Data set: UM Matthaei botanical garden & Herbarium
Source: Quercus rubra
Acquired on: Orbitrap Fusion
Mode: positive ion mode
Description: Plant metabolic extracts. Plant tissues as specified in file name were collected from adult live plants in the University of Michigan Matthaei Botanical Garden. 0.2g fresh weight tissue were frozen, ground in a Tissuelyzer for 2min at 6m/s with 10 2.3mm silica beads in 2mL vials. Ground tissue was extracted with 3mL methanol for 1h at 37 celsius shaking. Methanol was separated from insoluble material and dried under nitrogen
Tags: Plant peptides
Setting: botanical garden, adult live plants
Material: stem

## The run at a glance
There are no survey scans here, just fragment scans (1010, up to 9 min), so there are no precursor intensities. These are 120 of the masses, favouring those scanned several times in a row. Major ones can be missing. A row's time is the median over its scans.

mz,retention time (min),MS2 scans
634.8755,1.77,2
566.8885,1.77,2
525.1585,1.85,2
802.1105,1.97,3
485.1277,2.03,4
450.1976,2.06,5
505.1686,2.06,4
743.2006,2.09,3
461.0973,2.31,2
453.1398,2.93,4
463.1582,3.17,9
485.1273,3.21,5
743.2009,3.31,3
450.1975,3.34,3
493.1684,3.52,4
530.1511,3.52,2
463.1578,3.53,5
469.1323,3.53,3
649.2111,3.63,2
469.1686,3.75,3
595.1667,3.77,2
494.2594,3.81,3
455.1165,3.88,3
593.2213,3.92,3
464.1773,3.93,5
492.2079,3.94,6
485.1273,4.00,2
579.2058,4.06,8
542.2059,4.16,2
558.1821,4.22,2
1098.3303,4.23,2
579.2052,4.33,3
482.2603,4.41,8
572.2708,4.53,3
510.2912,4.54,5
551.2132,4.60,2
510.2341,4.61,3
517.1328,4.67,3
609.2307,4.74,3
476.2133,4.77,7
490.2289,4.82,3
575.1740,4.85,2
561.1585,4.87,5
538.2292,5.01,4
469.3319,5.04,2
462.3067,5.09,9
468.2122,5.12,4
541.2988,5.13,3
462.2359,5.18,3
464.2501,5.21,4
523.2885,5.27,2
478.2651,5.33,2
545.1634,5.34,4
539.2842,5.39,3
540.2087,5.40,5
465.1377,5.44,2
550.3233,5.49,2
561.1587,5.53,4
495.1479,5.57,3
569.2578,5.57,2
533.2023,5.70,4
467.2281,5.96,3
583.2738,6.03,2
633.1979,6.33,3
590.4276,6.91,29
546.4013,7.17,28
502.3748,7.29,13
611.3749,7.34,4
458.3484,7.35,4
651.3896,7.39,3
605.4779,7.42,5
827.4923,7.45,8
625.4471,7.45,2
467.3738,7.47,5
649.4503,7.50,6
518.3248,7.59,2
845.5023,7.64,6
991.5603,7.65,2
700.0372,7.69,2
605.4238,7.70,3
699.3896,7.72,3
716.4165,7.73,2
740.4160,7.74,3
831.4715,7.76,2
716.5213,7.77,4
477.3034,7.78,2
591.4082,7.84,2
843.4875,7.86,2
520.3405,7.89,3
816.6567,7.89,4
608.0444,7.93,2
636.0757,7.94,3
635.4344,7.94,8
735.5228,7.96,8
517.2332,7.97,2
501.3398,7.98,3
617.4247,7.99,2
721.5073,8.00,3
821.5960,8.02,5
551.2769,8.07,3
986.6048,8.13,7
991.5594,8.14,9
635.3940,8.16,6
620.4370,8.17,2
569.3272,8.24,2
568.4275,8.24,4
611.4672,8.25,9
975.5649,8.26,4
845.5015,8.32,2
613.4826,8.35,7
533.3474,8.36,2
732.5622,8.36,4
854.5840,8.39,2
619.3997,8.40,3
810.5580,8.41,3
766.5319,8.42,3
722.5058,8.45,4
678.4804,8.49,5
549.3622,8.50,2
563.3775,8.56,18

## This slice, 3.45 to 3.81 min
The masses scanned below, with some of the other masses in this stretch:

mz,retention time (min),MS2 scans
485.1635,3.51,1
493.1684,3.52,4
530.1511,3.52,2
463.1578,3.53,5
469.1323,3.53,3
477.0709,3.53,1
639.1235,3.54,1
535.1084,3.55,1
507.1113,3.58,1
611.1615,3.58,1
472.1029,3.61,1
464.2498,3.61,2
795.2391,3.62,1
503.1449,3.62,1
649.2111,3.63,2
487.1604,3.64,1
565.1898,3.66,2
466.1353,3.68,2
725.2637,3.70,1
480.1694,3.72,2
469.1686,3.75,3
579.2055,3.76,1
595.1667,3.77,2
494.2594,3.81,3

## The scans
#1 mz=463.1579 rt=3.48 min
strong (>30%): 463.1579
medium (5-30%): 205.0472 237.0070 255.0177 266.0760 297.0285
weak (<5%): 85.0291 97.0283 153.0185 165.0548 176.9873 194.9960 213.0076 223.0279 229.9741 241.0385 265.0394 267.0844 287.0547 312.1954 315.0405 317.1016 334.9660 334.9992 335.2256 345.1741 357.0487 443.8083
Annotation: The ion is C21H28NaO10+. A better scan would help confirm this.

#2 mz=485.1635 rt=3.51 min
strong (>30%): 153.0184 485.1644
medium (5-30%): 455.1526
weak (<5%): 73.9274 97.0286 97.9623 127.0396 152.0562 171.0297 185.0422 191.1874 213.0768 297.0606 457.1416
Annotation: Likely formula C22H28O12 ([M+H]+, ion C22H29O12+). A better scan would help confirm this.
Peak assignments: 127.0396: C6H7O3+ | 153.0184: C7H5O4+ | 171.0297: C7H7O5+ | 297.0606: C13H13O8+ | 485.1644: C22H29O12+ precursor

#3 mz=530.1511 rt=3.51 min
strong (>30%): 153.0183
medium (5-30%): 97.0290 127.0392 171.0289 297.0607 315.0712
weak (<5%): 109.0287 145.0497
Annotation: Likely formula C22H24O14 ([M+NH4]+, ion C22H28NO14+).
Peak assignments: 97.0290: C5H5O2+ | 127.0392: C6H7O3+ | 153.0183: C7H5O4+ | 171.0289: C7H7O5+ | 297.0607: C13H13O8+ | 315.0712: C13H15O9+

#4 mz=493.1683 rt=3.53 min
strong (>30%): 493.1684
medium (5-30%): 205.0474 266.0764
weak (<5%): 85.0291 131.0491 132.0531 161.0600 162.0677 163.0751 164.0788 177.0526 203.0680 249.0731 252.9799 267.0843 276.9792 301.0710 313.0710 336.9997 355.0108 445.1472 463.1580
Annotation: Likely formula C22H30O11 ([M+Na]+, ion C22H30NaO11+). A better scan would help confirm this.
Peak assignments: 131.0491: C9H7O+ | 161.0600: C10H9O2+ | 163.0751: C10H11O2+ | 203.0680: C10H12NaO3+ | 205.0474: C9H10NaO4+ | 249.0731: C11H14NaO5+ | 266.0764: C11H15NaO6+• | 267.0843: C11H16NaO6+ | 445.1472: C21H26NaO9+ (CH4O2 lost) | 493.1684: C22H30NaO11+ precursor
Possible structures for C22H30O11 [M+Na]+ (probability): COc1cc(C(O)C(CO)Oc2c(OC)cc(C(O)C(O)CO)cc2OC)cc(OC)c1O (in silico): 0.16 | something else: 0.84

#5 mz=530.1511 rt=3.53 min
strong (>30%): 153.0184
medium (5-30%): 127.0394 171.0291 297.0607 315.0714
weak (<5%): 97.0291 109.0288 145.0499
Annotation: Likely formula C22H24O14 ([M+NH4]+, ion C22H28NO14+).
Peak assignments: 97.0291: C5H5O2+ | 127.0394: C6H7O3+ | 145.0499: C6H9O4+ | 153.0184: C7H5O4+ | 171.0291: C7H7O5+ | 297.0607: C13H13O8+ | 315.0714: C13H15O9+

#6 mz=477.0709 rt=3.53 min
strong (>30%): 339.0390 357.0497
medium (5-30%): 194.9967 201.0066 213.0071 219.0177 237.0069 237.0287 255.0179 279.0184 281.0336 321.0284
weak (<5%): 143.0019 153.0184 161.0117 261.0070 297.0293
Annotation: Likely metal adduct ion.

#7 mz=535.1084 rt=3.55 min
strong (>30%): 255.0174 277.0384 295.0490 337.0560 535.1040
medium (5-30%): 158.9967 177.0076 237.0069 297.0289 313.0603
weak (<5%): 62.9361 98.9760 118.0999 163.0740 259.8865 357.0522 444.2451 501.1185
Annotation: Comes out with scan 3, and together they fit one molecule, C22H24O14, as [M+NH4]+ there and [M+Na]+ here. That would make the ion C22H24NaO14+.

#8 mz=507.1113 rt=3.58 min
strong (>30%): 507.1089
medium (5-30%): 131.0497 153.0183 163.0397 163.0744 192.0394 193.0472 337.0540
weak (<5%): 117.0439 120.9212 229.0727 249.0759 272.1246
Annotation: Tentative composition C21H24NaO13+.
Peak assignments: 131.0497: C9H7O+ | 153.0183: C7H5O4+ | 163.0397: C9H7O3+ | 192.0394: C8H9NaO4+• | 193.0472: C8H10NaO4+ | 249.0759: C13H13O5+ | 337.0540: C13H14NaO9+ | 507.1089: C21H24NaO13+ precursor
Possible structures for C21H24O13 [M+Na]+ (probability): COc1cc(OC2OC(COC(=O)c3cc(O)c(O)c(O)c3)C(O)C(O)C2O)cc(O)c1OC: 0.13 | COc1cc(O)cc(OC)c1OC1OC(COC(=O)c2cc(O)c(O)c(O)c2)C(O)C(O)C1O: 0.09 | COc1cc(OC2OC(COC(=O)c3cc(O)c(O)c(O)c3)C(O)C(O)C2O)cc(OC)c1O: 0.07 | something else: 0.71

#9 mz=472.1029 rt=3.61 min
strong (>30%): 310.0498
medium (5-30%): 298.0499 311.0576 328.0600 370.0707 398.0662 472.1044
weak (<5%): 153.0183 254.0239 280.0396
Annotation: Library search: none. Ranked ion formulas (unconfirmed): C26H18NO8+ 0.64; C23H19FNO9+ 0.08; C18H22N3O10S+ 0.08. Assuming C26H18NO8+: assigned ions: 398.0662 C23H12NO6+, 370.0707 C22H12NO5+. Losses from the precursor: C6H10O5 to 310.0498.

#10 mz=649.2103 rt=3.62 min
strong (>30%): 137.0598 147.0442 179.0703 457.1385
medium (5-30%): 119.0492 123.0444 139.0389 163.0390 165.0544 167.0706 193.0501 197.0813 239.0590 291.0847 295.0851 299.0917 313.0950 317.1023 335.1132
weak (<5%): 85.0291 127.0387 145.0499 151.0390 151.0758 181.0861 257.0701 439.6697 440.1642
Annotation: Likely formula C31H36O15 ([M+H]+, ion C31H37O15+).
Peak assignments: 85.0291: C4H5O2+ | 119.0492: C8H7O+ | 123.0444: C7H7O2+ | 127.0387: C6H7O3+ | 137.0598: C8H9O2+ | 139.0389: C7H7O3+ | 147.0442: C9H7O2+ | 151.0758: C9H11O2+ | 163.0390: C9H7O3+ | 165.0544: C9H9O3+ | 167.0706: C9H11O3+ | 179.0703: C10H11O3+ | 181.0861: C10H13O3+ | 193.0501: C10H9O4+ | 197.0813: C10H13O4+ | 299.0917: C17H15O5+ | 317.1023: C17H17O6+ | 335.1132: C17H19O7+

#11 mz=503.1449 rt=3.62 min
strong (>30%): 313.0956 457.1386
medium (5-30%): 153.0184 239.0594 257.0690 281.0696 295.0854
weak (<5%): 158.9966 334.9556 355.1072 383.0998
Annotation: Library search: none. Ranked ion formulas (unconfirmed): C19H27N4O10S+ 0.22. Losses from the precursor: CH2O2 to 457.1386.

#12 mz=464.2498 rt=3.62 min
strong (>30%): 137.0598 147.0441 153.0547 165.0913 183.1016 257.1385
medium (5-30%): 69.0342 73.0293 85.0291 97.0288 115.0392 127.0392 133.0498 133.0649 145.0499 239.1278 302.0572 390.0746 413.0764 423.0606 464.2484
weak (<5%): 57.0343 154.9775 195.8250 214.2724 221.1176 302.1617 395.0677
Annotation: Likely formula C21H34O10 ([M+NH4]+, ion C21H38NO10+). A better scan would help confirm this.
Peak assignments: 57.0343: C3H5O+ | 69.0342: C4H5O+ | 73.0293: C3H5O2+ | 85.0291: C4H5O2+ | 97.0288: C5H5O2+ | 115.0392: C5H7O3+ | 127.0392: C6H7O3+ | 133.0498: C5H9O4+ | 133.0649: C9H9O+ | 137.0598: C8H9O2+ | 145.0499: C6H9O4+ | 147.0441: C9H7O2+ | 153.0547: C8H9O3+ | 165.0913: C10H13O2+ | 183.1016: C10H15O3+ | 221.1176: C13H17O3+ | 239.1278: C13H19O4+ | 257.1385: C13H21O5+ | 302.1617: C14H24NO6+ | 464.2484: C21H38NO10+ precursor

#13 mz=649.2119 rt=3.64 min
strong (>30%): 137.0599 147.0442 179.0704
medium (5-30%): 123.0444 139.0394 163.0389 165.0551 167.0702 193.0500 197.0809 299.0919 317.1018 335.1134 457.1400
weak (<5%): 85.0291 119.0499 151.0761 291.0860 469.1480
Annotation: [M+H]+ of C31H36O15; a weak lead is COc1cc(C(c2c(O)cc(O)c3c2OC(c2ccc(O)c(O)c2)C(O)C3)C(CO)OC2OC(CO)C(O)C(O)C2O)ccc1O or something close to it.
Peak assignments: 123.0444: C7H7O2+ | 137.0599: C8H9O2+ | 139.0394: C7H7O3+ | 147.0442: C9H7O2+ | 163.0389: C9H7O3+ | 165.0551: C9H9O3+ | 167.0702: C9H11O3+ | 179.0704: C10H11O3+ | 193.0500: C10H9O4+ | 197.0809: C10H13O4+ | 291.0860: C15H15O6+ | 299.0919: C17H15O5+ | 317.1018: C17H17O6+ | 335.1134: C17H19O7+

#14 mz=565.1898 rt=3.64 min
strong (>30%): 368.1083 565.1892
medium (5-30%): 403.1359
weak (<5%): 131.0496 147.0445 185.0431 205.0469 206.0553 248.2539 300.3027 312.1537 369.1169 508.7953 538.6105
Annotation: Likely formula C25H34O13 ([M+Na]+, ion C25H34NaO13+).
Peak assignments: 131.0496: C9H7O+ | 147.0445: C9H7O2+ | 185.0431: C6H10NaO5+ | 205.0469: C9H10NaO4+ | 206.0553: C9H11NaO4+• | 368.1083: C15H21NaO9+• | 403.1359: C19H24NaO8+ | 565.1892: C25H34NaO13+ precursor
Possible structures for C25H34O13 [M+Na]+ (probability): COc1cc(C(O)C(CO)Oc2c(O)cc(CCCO)cc2OC2OC(CO)C(O)C(O)C2O)ccc1O: 0.13 | something else: 0.87

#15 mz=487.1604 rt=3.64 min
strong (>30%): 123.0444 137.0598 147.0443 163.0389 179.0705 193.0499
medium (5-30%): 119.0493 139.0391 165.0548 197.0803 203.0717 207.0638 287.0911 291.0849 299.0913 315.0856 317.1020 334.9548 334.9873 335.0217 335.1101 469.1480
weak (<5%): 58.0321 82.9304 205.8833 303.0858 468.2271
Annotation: Likely formula C25H26O10 ([M+H]+, ion C25H27O10+). Likely class: Flavonoids.
Peak assignments: 119.0493: C8H7O+ | 123.0444: C7H7O2+ | 137.0598: C8H9O2+ | 139.0391: C7H7O3+ | 147.0443: C9H7O2+ | 163.0389: C9H7O3+ | 165.0548: C9H9O3+ | 179.0705: C10H11O3+ | 193.0499: C10H9O4+ | 197.0803: C10H13O4+ | 287.0911: C16H15O5+ | 299.0913: C17H15O5+ | 303.0858: C16H15O6+ | 315.0856: C17H15O6+ | 317.1020: C17H17O6+ | 469.1480: C25H25O9+ (H2O lost)

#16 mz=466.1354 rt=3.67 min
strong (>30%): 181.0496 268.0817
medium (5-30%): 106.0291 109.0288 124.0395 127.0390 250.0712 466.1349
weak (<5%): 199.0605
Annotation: Likely formula C21H23NO11 ([M+H]+, ion C21H24NO11+). Likely class: Tannins.
Peak assignments: 106.0291: C6H4NO+ | 109.0288: C6H5O2+ | 124.0395: C6H6NO2+ | 127.0390: C6H7O3+ | 181.0496: C9H9O4+ | 250.0712: C12H12NO5+ | 268.0817: C12H14NO6+ | 466.1349: C21H24NO11+ precursor

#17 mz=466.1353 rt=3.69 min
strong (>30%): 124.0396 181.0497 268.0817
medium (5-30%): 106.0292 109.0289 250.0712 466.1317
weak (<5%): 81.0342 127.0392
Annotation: Likely formula C21H23NO11 ([M+H]+, ion C21H24NO11+). Likely class: Tannins.
Peak assignments: 106.0292: C6H4NO+ | 109.0289: C6H5O2+ | 124.0396: C6H6NO2+ | 127.0392: C6H7O3+ | 181.0497: C9H9O4+ | 250.0712: C12H12NO5+ | 268.0817: C12H14NO6+ | 466.1317: C21H24NO11+ precursor

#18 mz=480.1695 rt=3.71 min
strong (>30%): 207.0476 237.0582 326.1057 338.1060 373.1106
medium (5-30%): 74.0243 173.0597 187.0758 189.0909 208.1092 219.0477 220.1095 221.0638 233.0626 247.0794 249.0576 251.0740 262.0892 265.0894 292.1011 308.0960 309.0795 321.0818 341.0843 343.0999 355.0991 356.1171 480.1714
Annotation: Tentative composition C19H30NO13+. A better scan would help confirm this.

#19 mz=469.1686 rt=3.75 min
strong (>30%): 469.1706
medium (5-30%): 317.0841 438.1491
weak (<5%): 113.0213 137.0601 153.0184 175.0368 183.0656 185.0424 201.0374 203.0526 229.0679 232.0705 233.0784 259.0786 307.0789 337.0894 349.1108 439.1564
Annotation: Likely formula C20H30O11 ([M+Na]+, ion C20H30NaO11+).
Peak assignments: 113.0213: C3H6NaO3+ | 137.0601: C8H9O2+ | 153.0184: C7H5O4+ | 175.0368: C8H8NaO3+ | 183.0656: C9H11O4+ | 185.0424: C6H10NaO5+ | 201.0374: C6H10NaO6+ | 203.0526: C6H12NaO6+ | 229.0679: C8H14NaO6+ | 232.0705: C11H13NaO4+• | 233.0784: C11H14NaO4+ | 259.0786: C9H16NaO7+ | 307.0789: C13H16NaO7+ | 317.0841: C11H18NaO9+ | 337.0894: C14H18NaO8+ | 349.1108: C12H22NaO10+ | 438.1491: C19H27NaO10+• | 439.1564: C19H28NaO10+ (CH2O lost) | 469.1706: C20H30NaO11+ precursor

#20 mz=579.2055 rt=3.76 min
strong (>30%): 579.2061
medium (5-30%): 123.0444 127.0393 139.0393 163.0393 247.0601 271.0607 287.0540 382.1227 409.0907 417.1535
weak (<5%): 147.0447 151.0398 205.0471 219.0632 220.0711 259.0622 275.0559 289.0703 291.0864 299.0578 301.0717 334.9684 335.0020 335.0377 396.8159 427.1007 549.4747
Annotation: Likely formula C26H36O13 ([M+Na]+, ion C26H36NaO13+). Likely class: Lignan glycosides.
Peak assignments: 123.0444: C7H7O2+ | 127.0393: C6H7O3+ | 139.0393: C7H7O3+ | 147.0447: C9H7O2+ | 151.0398: C8H7O3+ | 163.0393: C9H7O3+ | 205.0471: C9H10NaO4+ | 219.0632: C10H12NaO4+ | 220.0711: C10H13NaO4+• | 247.0601: C13H11O5+ | 271.0607: C15H11O5+ | 275.0559: C14H11O6+ | 289.0703: C15H13O6+ | 291.0864: C15H15O6+ | 299.0578: C7H16NaO11+ | 301.0717: C16H13O6+ | 335.0020: C12H8NaO10+ | 335.0377: C13H12NaO9+ | 382.1227: C16H23NaO9+• | 417.1535: C20H26NaO8+ | 579.2061: C26H36NaO13+ precursor

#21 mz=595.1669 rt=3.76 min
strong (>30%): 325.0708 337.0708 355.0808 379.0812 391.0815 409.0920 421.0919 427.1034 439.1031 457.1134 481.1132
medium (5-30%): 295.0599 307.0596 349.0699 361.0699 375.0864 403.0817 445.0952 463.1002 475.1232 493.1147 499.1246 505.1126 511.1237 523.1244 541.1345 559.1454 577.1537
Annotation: Putatively Vicenin 2 (C27H30O15, [M+H]+): O=c1cc(-c2ccc(O)cc2)oc2c(C3OC(CO)C(O)C(O)C3O)c(O)c(C3OC(CO)C(O)C(O)C3O)c(O)c12 Isomers are not excluded.
Peak assignments: 295.0599: C17H11O5+ | 307.0596: C18H11O5+ | 325.0708: C18H13O6+ | 337.0708: C19H13O6+ | 355.0808: C19H15O7+ | 427.1034: C22H19O9+ | 457.1134: C23H21O10+ | 481.1132: C25H21O10+ | 493.1147: C26H21O10+ | 499.1246: C25H23O11+ | 505.1126: C27H21O10+ | 511.1237: C26H23O11+ | 523.1244: C27H23O11+ | 541.1345: C27H25O12+ (3 H2O lost) | 559.1454: C27H27O13+ (2 H2O lost)

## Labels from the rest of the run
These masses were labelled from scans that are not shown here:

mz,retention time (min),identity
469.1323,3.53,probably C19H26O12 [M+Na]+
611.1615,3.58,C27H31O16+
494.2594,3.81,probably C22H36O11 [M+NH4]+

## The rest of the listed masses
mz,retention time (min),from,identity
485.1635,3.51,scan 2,probably C22H28O12 [M+H]+
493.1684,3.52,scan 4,probably C22H30O11 [M+Na]+
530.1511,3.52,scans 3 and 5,probably C22H24O14 [M+NH4]+
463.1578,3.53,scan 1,probably C21H28NaO10+
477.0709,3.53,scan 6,probably a metal adduct ion
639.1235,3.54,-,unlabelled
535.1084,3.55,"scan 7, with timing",probably [M+Na]+ of the molecule that gives 530.1511 (C22H24O14)
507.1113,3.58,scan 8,tentatively C21H24NaO13+
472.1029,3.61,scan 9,unlabelled
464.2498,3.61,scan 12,probably C21H34O10 [M+NH4]+
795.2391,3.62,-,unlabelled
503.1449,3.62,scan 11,unlabelled
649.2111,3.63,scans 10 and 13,"tentatively COc1cc(C(c2c(O)cc(O)c3c2OC(c2ccc(O)c(O)c2)C(O)C3)C(CO)OC2OC(CO)C(O)C(O)C2O)ccc1O or an isomer, C31H36O15 [M+H]+"
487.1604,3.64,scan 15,probably C25H26O10 [M+H]+
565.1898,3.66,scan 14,probably C25H34O13 [M+Na]+
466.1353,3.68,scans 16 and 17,probably C21H23NO11 [M+H]+
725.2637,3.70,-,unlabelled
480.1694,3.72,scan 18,tentatively C19H30NO13+
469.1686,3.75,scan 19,probably C20H30O11 [M+Na]+
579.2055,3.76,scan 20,probably C26H36O13 [M+Na]+
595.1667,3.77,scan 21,"putatively Vicenin 2, C27H30O15 [M+H]+"

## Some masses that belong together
- At 3.52 min, 2 masses probably come from one molecule, C22H24O14: 530.1511 [M+NH4]+ and 535.1084 [M+Na]+.